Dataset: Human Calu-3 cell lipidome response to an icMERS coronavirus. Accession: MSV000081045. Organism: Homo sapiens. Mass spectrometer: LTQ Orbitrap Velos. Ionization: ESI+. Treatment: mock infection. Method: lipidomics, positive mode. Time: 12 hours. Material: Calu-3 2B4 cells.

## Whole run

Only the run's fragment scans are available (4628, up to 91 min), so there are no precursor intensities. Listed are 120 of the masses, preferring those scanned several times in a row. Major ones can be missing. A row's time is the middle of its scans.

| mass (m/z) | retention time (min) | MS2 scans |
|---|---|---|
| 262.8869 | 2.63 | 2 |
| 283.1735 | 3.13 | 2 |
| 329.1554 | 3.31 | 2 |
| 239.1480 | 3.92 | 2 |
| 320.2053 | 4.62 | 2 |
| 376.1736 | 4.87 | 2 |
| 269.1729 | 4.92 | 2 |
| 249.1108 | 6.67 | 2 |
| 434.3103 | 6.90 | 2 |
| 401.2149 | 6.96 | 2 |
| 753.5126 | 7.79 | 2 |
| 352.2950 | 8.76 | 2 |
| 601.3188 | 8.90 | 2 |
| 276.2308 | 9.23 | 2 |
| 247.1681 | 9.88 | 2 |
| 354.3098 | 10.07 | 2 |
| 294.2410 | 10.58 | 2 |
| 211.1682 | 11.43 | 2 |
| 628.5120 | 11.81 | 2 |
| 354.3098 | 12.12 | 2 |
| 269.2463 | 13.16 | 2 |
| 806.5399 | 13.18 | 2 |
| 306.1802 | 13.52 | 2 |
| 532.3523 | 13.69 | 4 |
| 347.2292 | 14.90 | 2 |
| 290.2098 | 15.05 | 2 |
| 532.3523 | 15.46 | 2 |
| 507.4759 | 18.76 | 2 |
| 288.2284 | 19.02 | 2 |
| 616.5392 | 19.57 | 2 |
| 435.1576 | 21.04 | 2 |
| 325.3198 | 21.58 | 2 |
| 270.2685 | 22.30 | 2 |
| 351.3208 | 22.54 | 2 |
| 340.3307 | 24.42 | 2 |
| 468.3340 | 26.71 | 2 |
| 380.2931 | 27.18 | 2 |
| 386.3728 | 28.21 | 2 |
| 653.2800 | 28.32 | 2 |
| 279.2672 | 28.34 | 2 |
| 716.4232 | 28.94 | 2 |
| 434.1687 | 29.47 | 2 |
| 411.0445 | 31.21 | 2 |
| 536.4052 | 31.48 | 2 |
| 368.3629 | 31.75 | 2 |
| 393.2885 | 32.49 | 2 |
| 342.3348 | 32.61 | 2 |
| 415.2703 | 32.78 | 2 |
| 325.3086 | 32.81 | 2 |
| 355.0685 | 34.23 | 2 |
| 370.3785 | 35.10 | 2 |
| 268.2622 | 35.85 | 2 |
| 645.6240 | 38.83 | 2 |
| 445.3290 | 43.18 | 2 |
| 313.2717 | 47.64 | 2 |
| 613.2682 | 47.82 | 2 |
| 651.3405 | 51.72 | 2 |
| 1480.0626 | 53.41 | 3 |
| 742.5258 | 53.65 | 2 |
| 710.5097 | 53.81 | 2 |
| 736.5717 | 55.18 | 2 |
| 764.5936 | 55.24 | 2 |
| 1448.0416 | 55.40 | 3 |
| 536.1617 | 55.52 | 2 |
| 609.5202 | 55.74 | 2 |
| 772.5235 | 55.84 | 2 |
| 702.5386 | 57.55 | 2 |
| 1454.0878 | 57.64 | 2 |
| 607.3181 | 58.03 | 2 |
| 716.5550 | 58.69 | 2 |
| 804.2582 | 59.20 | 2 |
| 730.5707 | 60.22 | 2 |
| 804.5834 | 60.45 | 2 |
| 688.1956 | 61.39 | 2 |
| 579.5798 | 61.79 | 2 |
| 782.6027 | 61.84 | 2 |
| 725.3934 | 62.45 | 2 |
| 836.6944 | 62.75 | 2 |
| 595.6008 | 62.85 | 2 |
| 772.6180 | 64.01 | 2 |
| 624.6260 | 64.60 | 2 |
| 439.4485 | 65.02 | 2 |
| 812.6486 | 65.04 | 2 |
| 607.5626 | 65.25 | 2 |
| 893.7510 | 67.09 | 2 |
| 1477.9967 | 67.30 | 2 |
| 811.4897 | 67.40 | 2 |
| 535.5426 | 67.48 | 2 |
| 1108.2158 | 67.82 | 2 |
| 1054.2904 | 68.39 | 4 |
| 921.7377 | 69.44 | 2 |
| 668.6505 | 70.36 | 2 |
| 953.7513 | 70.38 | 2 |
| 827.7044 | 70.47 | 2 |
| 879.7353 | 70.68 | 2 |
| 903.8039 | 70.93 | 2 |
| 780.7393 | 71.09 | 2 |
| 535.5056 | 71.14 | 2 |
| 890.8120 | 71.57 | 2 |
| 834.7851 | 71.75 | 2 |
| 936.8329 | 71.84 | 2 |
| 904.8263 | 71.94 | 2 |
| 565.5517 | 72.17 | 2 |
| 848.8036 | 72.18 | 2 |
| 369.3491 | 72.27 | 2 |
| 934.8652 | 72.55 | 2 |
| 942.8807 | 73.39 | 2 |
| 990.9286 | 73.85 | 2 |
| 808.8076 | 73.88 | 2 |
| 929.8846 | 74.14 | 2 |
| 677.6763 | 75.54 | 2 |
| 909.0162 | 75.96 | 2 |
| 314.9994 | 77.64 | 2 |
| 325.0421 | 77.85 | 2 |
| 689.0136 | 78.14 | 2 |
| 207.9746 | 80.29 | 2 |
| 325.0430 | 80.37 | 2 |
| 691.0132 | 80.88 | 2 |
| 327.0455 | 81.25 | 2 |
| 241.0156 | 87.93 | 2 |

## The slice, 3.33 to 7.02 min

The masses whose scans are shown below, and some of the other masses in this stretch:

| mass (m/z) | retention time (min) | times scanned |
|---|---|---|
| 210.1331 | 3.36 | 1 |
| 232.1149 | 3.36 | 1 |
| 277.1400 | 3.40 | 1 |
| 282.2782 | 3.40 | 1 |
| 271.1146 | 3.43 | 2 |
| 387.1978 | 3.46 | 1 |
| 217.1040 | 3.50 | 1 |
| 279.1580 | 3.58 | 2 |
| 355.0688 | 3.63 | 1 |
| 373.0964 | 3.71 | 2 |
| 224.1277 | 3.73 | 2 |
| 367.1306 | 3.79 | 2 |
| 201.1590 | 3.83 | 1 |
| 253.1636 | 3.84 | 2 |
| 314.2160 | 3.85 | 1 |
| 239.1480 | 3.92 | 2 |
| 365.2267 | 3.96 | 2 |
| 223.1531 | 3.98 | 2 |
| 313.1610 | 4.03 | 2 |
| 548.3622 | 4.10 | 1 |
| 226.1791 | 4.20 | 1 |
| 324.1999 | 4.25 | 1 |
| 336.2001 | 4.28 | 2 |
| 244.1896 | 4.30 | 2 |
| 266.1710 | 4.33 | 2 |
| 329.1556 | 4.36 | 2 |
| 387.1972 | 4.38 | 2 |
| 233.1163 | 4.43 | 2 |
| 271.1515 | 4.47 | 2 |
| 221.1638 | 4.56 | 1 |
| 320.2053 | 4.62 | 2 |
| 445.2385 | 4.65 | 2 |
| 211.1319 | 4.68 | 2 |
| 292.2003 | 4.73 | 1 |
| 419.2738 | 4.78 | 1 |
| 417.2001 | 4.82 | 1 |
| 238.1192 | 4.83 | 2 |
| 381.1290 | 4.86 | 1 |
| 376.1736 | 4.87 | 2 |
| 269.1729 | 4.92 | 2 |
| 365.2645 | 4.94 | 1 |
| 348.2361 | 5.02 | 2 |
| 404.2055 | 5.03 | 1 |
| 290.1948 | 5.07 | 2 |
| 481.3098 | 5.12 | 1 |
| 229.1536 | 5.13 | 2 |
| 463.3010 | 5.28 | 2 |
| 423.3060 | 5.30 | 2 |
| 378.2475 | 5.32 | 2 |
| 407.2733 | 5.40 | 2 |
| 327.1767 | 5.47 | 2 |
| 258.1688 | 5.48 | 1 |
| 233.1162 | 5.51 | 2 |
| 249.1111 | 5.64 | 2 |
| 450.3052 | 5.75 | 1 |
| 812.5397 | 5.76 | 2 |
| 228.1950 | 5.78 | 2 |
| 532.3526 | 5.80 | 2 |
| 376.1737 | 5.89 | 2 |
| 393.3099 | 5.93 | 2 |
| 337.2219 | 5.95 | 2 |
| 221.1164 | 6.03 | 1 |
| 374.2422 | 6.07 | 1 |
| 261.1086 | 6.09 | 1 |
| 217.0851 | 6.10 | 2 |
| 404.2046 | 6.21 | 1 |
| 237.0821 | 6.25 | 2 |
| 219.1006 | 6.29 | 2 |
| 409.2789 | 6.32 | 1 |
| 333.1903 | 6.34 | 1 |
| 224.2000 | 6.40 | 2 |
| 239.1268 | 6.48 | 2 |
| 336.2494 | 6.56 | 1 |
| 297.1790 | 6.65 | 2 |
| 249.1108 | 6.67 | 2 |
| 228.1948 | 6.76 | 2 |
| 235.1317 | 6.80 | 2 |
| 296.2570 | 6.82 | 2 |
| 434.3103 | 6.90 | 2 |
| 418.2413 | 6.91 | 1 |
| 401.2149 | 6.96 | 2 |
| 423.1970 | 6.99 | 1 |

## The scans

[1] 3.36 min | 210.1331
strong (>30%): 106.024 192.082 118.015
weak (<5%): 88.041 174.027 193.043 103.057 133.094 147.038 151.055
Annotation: Ion formula probably C8H20NO5+. A better scan would help confirm this. Much of the strong signal is not assigned to this ion.

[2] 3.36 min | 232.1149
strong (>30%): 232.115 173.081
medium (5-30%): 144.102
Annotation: Tentatively bis-tris, OCCN(CCO)C(CO)(CO)CO (C8H19NO5, [M+Na]+). This ion alone may not settle the call. Confidence 0.53.
Annotated peaks: 144.102 C7H14NO2+; 173.081 C8H13O4+; 232.115 precursor

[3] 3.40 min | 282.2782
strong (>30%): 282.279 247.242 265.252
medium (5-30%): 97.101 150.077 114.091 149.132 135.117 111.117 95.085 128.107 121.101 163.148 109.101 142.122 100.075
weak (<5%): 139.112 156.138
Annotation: Tentatively the lipid FA 18:1 amide (C18H35NO, [M+H]+). Confidence 0.61.
Annotated peaks: 95.085 C7H11+; 97.101 C7H13+; 100.075 C5H10NO+; 109.101 C8H13+; 111.117 C8H15+; 114.091 C6H12NO+; 121.101 C9H13+; 128.107 C7H14NO+; 135.117 C10H15+; 139.112 C9H15O+; 142.122 C8H16NO+; 149.132 C11H17+; 156.138 C9H18NO+; 247.242 C18H31+; 265.252 C18H33O+; 282.279 precursor

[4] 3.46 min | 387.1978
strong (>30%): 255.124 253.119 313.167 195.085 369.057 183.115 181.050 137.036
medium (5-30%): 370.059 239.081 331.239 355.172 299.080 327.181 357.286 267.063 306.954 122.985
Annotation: Ion formula probably C17H32NaO8+. A better scan would help confirm this.

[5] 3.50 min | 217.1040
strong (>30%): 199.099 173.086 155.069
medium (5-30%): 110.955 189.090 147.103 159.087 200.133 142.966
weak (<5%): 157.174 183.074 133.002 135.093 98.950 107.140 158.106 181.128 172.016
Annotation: The ion is C9H14N4NaO+. A better scan would help confirm this. Much of the strong signal is not assigned to this ion.

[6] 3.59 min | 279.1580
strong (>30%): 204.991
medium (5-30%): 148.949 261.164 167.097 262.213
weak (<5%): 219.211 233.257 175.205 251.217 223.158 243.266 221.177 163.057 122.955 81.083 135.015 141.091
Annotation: Ion formula probably C16H23O4+. A better scan would help confirm this. Much of the strong signal is not assigned to this ion.

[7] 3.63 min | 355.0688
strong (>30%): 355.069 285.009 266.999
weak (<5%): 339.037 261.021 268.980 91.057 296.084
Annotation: Likely siloxane background ion. Confidence 0.95.

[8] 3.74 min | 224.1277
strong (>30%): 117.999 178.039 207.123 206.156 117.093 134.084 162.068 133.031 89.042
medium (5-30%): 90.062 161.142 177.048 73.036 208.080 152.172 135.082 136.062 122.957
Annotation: Ion formula probably C12H18NO3+. A better scan would help confirm this. Much of the strong signal is not assigned to this ion.

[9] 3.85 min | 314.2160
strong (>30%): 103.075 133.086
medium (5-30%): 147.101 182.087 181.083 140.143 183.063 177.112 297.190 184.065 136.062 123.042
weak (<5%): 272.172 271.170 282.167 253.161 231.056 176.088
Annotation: The ion is C13H32NO7+. Confidence 0.97.
Annotated peaks: 103.075 C5H11O2+; 133.086 C6H13O3+; 147.101 C7H15O3+; 297.190 C13H29O7+

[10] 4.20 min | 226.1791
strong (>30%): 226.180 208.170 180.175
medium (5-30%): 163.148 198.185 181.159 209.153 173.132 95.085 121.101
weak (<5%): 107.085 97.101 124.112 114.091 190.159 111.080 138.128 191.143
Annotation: The ion is C13H24NO2+. Confidence 0.99.
Annotated peaks: 95.085 C7H11+; 97.101 C7H13+; 107.085 C8H11+; 111.080 C7H11O+; 114.091 C6H12NO+; 121.101 C9H13+; 124.112 C8H14N+; 138.128 C9H16N+; 163.148 C12H19+; 173.132 C13H17+; 180.175 C12H22N+; 181.159 C12H21O+; 190.159 C13H20N+; 198.185 C12H24NO+; 208.170 C13H22NO+; 209.153 C13H21O2+; 226.180 precursor

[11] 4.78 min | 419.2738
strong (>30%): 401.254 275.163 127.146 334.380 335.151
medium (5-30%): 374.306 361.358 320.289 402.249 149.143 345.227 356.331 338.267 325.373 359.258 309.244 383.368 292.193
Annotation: Mass differences fit NH3 to 402.249.

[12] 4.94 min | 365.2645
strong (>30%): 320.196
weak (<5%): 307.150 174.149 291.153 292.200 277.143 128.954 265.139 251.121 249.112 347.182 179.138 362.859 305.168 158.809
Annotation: No confident match or formula.

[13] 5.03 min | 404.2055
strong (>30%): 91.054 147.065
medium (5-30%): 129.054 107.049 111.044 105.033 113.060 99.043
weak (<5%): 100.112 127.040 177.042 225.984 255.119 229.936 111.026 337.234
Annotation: The ion is C22H30NO6+. Confidence 0.94.
Annotated peaks: 91.054 C7H7+; 99.043 C5H7O2+; 105.033 C7H5O+; 107.049 C7H7O+; 111.044 C6H7O2+; 113.060 C6H9O2+; 129.054 C6H9O3+; 147.065 C6H11O4+

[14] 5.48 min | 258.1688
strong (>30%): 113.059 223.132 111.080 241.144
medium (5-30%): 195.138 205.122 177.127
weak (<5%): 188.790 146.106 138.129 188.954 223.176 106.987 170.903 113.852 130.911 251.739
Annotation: The ion is C13H24NO4+. Confidence 1.00. Likely class: Lactones.
Annotated peaks: 111.080 C7H11O+; 113.059 C6H9O2+; 177.127 C12H17O+; 195.138 C12H19O2+; 205.122 C13H17O2+; 223.132 C13H19O3+; 241.144 C13H21O4+

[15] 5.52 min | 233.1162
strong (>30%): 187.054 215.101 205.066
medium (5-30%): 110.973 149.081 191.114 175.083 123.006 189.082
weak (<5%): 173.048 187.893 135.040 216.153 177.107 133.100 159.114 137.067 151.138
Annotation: The ion is C14H17O3+. A better scan would help confirm this. Much of the strong signal is not assigned to this ion.

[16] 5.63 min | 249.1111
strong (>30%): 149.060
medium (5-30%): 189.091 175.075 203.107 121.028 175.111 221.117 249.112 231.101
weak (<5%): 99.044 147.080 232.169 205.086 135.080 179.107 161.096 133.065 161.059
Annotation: The ion is C14H17O4+. Confidence 1.00.
Annotated peaks: 99.044 C5H7O2+; 121.028 C7H5O2+; 149.060 C9H9O2+; 175.075 C11H11O2+; 175.111 C12H15O+; 189.091 C12H13O2+; 203.107 C13H15O2+; 221.117 C13H17O3+; 231.101 C14H15O3+; 249.112 precursor

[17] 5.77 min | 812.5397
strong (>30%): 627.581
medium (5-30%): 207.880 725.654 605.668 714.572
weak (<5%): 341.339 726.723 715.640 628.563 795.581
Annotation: Ion formula probably C44H79NO10P+. This ion alone may not settle the call.

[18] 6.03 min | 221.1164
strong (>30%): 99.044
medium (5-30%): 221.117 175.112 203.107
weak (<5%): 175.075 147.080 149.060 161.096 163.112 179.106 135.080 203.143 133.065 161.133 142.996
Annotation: Likely formula C13H16O3 ([M+H]+, ion C13H17O3+). Confidence 0.97.
Annotated peaks: 99.044 C5H7O2+; 175.112 C12H15O+; 203.107 C13H15O2+; 221.117 precursor
Candidates for C13H16O3 [M+H]+, with the chance of each: 0.10 5-(4-ethoxyphenyl)-5-methyloxolan-2-one, CCOc1ccc(C2(C)CCC(=O)O2)cc1; 0.04 1-(4-ethoxyphenyl)pentane-1,4-dione, CCOc1ccc(C(=O)CCC(C)=O)cc1; 0.86 not listed

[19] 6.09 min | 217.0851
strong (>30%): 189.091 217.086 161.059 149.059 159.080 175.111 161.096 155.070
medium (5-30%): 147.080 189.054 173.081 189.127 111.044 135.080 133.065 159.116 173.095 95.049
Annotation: The ion is C13H13O3+. Confidence 0.97.
Annotated peaks: 95.049 C6H7O+; 111.044 C6H7O2+; 133.065 C9H9O+; 135.080 C9H11O+; 147.080 C10H11O+; 149.059 C9H9O2+; 159.080 C11H11O+; 161.059 C10H9O2+; 161.096 C11H13O+; 173.095 C12H13O+; 189.054 C11H9O3+; 189.091 C12H13O2+; 217.086 precursor
Candidates, with the chance of each: 0.08 2-(4-ethoxybenzoyl)cyclopropane-1-carboxylic acid, CCOc1ccc(C(=O)C2CC2C(=O)O)cc1 as [M+H-H2O]+; 0.03 5-(4-ethoxyphenyl)furan-2-carbaldehyde, CCOc1ccc(-c2ccc(C=O)o2)cc1 as [M+H]+; 0.89 not listed

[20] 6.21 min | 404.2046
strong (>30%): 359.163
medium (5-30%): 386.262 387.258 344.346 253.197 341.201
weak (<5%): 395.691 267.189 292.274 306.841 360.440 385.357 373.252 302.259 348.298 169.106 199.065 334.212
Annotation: The ion is C22H30NO6+. A better scan would help confirm this. Much of the strong signal is not assigned to this ion.

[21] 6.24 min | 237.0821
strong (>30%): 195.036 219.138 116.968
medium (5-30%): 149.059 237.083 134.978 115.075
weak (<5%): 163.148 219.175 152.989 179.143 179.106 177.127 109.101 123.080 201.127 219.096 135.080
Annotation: Likely inorganic or metal-containing ion. Confidence 0.54.

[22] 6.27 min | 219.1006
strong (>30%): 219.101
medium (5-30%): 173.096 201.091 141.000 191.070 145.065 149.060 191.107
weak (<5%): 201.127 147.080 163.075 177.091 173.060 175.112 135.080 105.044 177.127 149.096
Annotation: The ion is C13H15O3+. Confidence 1.00.
Annotated peaks: 135.080 C9H11O+; 145.065 C10H9O+; 147.080 C10H11O+; 149.060 C9H9O2+; 163.075 C10H11O2+; 173.060 C11H9O2+; 173.096 C12H13O+; 175.112 C12H15O+; 177.091 C11H13O2+; 191.070 C11H11O3+; 191.107 C12H15O2+; 201.091 C13H13O2+; 219.101 precursor

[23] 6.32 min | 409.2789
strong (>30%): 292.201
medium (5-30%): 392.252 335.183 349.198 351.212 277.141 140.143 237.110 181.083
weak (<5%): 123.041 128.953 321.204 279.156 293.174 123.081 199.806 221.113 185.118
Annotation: Ion formula probably C21H37N4O4+. Confidence 0.69.
Annotated peaks: 140.143 C9H18N+; 292.201 C16H26N3O2+; 335.183 C17H25N3O4+•; 349.198 C18H27N3O4+•; 392.252 C21H34N3O4+
Candidates for C21H36N4O4 [M+H]+, with the chance of each: 0.13 CCCCCCCCCC(=O)NC(Cc1cnc[nH]1)C(=O)NC(C(=O)O)C(C)C (in silico); 0.87 not listed

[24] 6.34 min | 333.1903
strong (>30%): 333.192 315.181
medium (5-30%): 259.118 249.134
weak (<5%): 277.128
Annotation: Likely formula C17H24N4O3 ([M+H]+, ion C17H25N4O3+). Confidence 0.99.
Annotated peaks: 249.134 C12H17N4O2+; 259.118 C13H15N4O2+; 315.181 C17H23N4O2+; 333.192 precursor
Candidates for C17H24N4O3 [M+H]+, with the chance of each: 0.13 CN(C)c1cc2c(cc1NC(=O)C(C)(C)C)n(C)c(=O)c(=O)n2C; 0.07 CC(C)c1cnc2c(c1NC(=O)C(C)(C)C)c(=O)n(C)c(=O)n2C; 0.05 CCCc1cnc2c(c1NC(=O)C(C)(C)C)c(=O)n(C)c(=O)n2C; 0.75 not listed

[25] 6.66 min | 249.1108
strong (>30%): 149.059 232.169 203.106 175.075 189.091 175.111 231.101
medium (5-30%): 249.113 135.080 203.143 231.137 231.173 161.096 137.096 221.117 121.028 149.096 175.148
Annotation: The ion is C14H17O4+. Confidence 0.99.
Annotated peaks: 121.028 C7H5O2+; 135.080 C9H11O+; 137.096 C9H13O+; 149.059 C9H9O2+; 149.096 C10H13O+; 161.096 C11H13O+; 175.075 C11H11O2+; 175.111 C12H15O+; 189.091 C12H13O2+; 203.106 C13H15O2+; 221.117 C13H17O3+; 231.101 C14H15O3+; 249.113 precursor

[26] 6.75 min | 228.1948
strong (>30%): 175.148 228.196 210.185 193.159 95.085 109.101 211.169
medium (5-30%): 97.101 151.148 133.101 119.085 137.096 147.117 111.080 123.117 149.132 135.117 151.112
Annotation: The ion is C13H26NO2+. Confidence 1.00.
Annotated peaks: 95.085 C7H11+; 97.101 C7H13+; 109.101 C8H13+; 111.080 C7H11O+; 119.085 C9H11+; 123.117 C9H15+; 133.101 C10H13+; 135.117 C10H15+; 147.117 C11H15+; 149.132 C11H17+; 151.112 C10H15O+; 151.148 C11H19+; 175.148 C13H19+; 193.159 C13H21O+; 210.185 C13H24NO+; 211.169 C13H23O2+; 228.196 precursor

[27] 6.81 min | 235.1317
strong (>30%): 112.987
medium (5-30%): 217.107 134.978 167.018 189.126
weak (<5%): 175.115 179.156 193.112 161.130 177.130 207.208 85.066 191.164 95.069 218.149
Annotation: The ion is C14H19O3+. A better scan would help confirm this. Much of the strong signal is not assigned to this ion.

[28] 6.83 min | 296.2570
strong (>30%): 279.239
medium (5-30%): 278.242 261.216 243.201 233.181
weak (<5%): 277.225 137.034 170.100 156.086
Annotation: The ion is C18H34NO2+. A better scan would help confirm this. Much of the strong signal is not assigned to this ion.

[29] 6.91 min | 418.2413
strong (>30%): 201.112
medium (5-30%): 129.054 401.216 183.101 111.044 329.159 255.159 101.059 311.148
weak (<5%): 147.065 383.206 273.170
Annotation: Formula C20H32O8, ion [M+NH4]+. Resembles (AA-BD)2 cylic (O=C1CCCCC(=O)OCCCCOC(=O)CCCCC(=O)OCCCCO1) but not peak for peak; possibly an isomer.
Annotated peaks: 101.059 C5H9O2+; 111.044 C6H7O2+; 129.054 C6H9O3+; 147.065 C6H11O4+; 183.101 C10H15O3+; 201.112 C10H17O4+; 255.159 C14H23O4+; 401.216 C20H33O8+

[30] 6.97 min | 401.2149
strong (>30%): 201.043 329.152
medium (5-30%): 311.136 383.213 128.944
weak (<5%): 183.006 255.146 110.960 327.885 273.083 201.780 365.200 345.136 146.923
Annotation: Comes out with scan 29, and the two masses fit one molecule, C20H32O8, as [M+NH4]+ there and [M+H]+ here. That would make the ion C20H33O8+.

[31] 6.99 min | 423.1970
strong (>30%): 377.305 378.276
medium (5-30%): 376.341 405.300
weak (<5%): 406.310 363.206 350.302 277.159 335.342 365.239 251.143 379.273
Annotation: The ion is C20H32NaO8+. This ion alone may not settle the call. Much of the strong signal is not assigned to this ion.

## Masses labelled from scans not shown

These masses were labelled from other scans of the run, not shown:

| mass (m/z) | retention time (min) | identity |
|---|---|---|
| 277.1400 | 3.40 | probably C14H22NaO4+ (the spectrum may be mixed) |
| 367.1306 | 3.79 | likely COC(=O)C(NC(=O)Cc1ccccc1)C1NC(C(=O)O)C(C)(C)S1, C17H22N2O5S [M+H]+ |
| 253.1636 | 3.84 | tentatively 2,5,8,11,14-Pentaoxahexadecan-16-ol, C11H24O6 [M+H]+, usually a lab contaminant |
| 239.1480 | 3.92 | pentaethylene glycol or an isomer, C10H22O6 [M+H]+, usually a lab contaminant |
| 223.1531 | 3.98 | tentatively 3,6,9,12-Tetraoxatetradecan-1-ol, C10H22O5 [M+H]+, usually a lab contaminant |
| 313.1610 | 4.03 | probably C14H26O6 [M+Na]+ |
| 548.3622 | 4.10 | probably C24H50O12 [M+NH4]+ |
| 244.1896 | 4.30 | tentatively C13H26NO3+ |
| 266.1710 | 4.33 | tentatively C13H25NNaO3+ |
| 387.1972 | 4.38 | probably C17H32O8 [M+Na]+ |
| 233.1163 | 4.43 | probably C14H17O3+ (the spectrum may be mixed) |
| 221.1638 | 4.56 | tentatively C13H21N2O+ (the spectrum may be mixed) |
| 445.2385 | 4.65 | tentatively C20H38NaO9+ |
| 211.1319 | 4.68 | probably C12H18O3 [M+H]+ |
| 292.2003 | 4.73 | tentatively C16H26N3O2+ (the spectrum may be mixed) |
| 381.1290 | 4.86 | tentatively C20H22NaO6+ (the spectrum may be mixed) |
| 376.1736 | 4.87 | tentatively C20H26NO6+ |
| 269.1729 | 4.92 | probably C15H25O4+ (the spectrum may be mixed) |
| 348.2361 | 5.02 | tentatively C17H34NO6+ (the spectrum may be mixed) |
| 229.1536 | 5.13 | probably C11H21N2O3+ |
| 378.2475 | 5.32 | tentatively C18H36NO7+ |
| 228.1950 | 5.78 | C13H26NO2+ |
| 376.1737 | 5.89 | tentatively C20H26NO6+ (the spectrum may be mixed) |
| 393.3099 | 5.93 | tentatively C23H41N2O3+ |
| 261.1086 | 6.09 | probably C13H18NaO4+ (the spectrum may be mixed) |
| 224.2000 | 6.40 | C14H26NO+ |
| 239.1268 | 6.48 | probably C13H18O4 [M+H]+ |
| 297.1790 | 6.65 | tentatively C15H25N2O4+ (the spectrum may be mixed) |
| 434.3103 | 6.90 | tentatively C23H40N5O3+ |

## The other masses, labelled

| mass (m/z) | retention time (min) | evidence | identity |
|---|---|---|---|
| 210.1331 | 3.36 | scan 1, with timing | probably [M+H]+ of the molecule that gives 232.1149 (tentatively bis-tris), usually a lab contaminant |
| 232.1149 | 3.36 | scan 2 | tentatively bis-tris, C8H19NO5 [M+Na]+, usually a lab contaminant |
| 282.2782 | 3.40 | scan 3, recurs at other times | tentatively FA 18:1 amide, C18H35NO [M+H]+, usually a lab contaminant (perhaps background, or a peak's tail) |
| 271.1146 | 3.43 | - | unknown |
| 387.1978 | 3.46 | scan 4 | tentatively C17H32NaO8+ |
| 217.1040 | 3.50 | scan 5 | probably C9H14N4NaO+ (the spectrum may be mixed) |
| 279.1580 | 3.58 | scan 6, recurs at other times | tentatively C16H23O4+ (the spectrum may be mixed) (perhaps background, or a peak's tail) |
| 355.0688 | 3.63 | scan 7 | probably a siloxane background ion |
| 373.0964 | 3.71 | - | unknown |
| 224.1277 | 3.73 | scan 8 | tentatively C12H18NO3+ (the spectrum may be mixed) |
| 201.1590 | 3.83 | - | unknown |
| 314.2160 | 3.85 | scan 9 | C13H32NO7+ |
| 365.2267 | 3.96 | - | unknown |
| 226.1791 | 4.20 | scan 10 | C13H24NO2+ |
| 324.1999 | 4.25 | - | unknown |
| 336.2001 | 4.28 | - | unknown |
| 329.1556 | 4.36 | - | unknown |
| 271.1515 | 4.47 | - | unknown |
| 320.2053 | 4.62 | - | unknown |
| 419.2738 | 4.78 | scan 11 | unknown |
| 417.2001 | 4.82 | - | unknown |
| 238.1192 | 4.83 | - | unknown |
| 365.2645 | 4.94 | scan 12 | unknown |
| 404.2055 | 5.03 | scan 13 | C22H30NO6+ |
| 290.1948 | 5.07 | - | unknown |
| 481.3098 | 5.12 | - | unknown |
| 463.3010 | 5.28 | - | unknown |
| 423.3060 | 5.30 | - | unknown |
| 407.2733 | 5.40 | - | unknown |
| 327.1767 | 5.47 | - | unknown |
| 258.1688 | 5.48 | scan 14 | C13H24NO4+ |
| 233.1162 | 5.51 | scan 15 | probably C14H17O3+ (the spectrum may be mixed) |
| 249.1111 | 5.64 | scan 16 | C14H17O4+ |
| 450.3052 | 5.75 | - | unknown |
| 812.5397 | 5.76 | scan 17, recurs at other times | tentatively C44H79NO10P+ (perhaps background, or a peak's tail) |
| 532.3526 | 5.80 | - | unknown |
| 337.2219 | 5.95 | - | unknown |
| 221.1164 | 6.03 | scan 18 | probably C13H16O3 [M+H]+ |
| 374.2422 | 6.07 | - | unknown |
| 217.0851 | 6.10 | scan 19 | C13H13O3+ |
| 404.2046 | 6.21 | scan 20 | probably C22H30NO6+ (the spectrum may be mixed) |
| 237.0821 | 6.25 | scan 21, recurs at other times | probably an inorganic or metal-containing ion (perhaps background, or a peak's tail) |
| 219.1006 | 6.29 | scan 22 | C13H15O3+ |
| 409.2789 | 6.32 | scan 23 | tentatively C21H37N4O4+ |
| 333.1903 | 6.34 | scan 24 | probably C17H24N4O3 [M+H]+ |
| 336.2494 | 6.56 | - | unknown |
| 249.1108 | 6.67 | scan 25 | C14H17O4+ |
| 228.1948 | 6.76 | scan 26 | C13H26NO2+ |
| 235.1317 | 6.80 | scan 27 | probably C14H19O3+ (the spectrum may be mixed) |
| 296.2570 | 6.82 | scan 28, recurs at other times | probably C18H34NO2+ (the spectrum may be mixed) (perhaps background, or a peak's tail) |
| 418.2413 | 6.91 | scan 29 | tentatively (AA-BD)2 cylic or an isomer, C20H32O8 [M+NH4]+, usually a lab contaminant |
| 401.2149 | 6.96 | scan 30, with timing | probably [M+H]+ of the molecule that gives 418.2413 (tentatively (AA-BD)2 cylic or an isomer), usually a lab contaminant |
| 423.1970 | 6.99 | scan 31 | probably C20H32NaO8+ (the spectrum may be mixed) |

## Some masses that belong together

- At 3.36 min, 2 masses probably come from one molecule, tentatively bis-tris (C8H19NO5), usually a lab contaminant: 232.1149 [M+Na]+ and 210.1331 [M+H]+.
- At 6.91 min, 2 masses probably come from one molecule, tentatively (AA-BD)2 cylic or an isomer (C20H32O8), usually a lab contaminant: 418.2413 [M+NH4]+ and 401.2149 [M+H]+.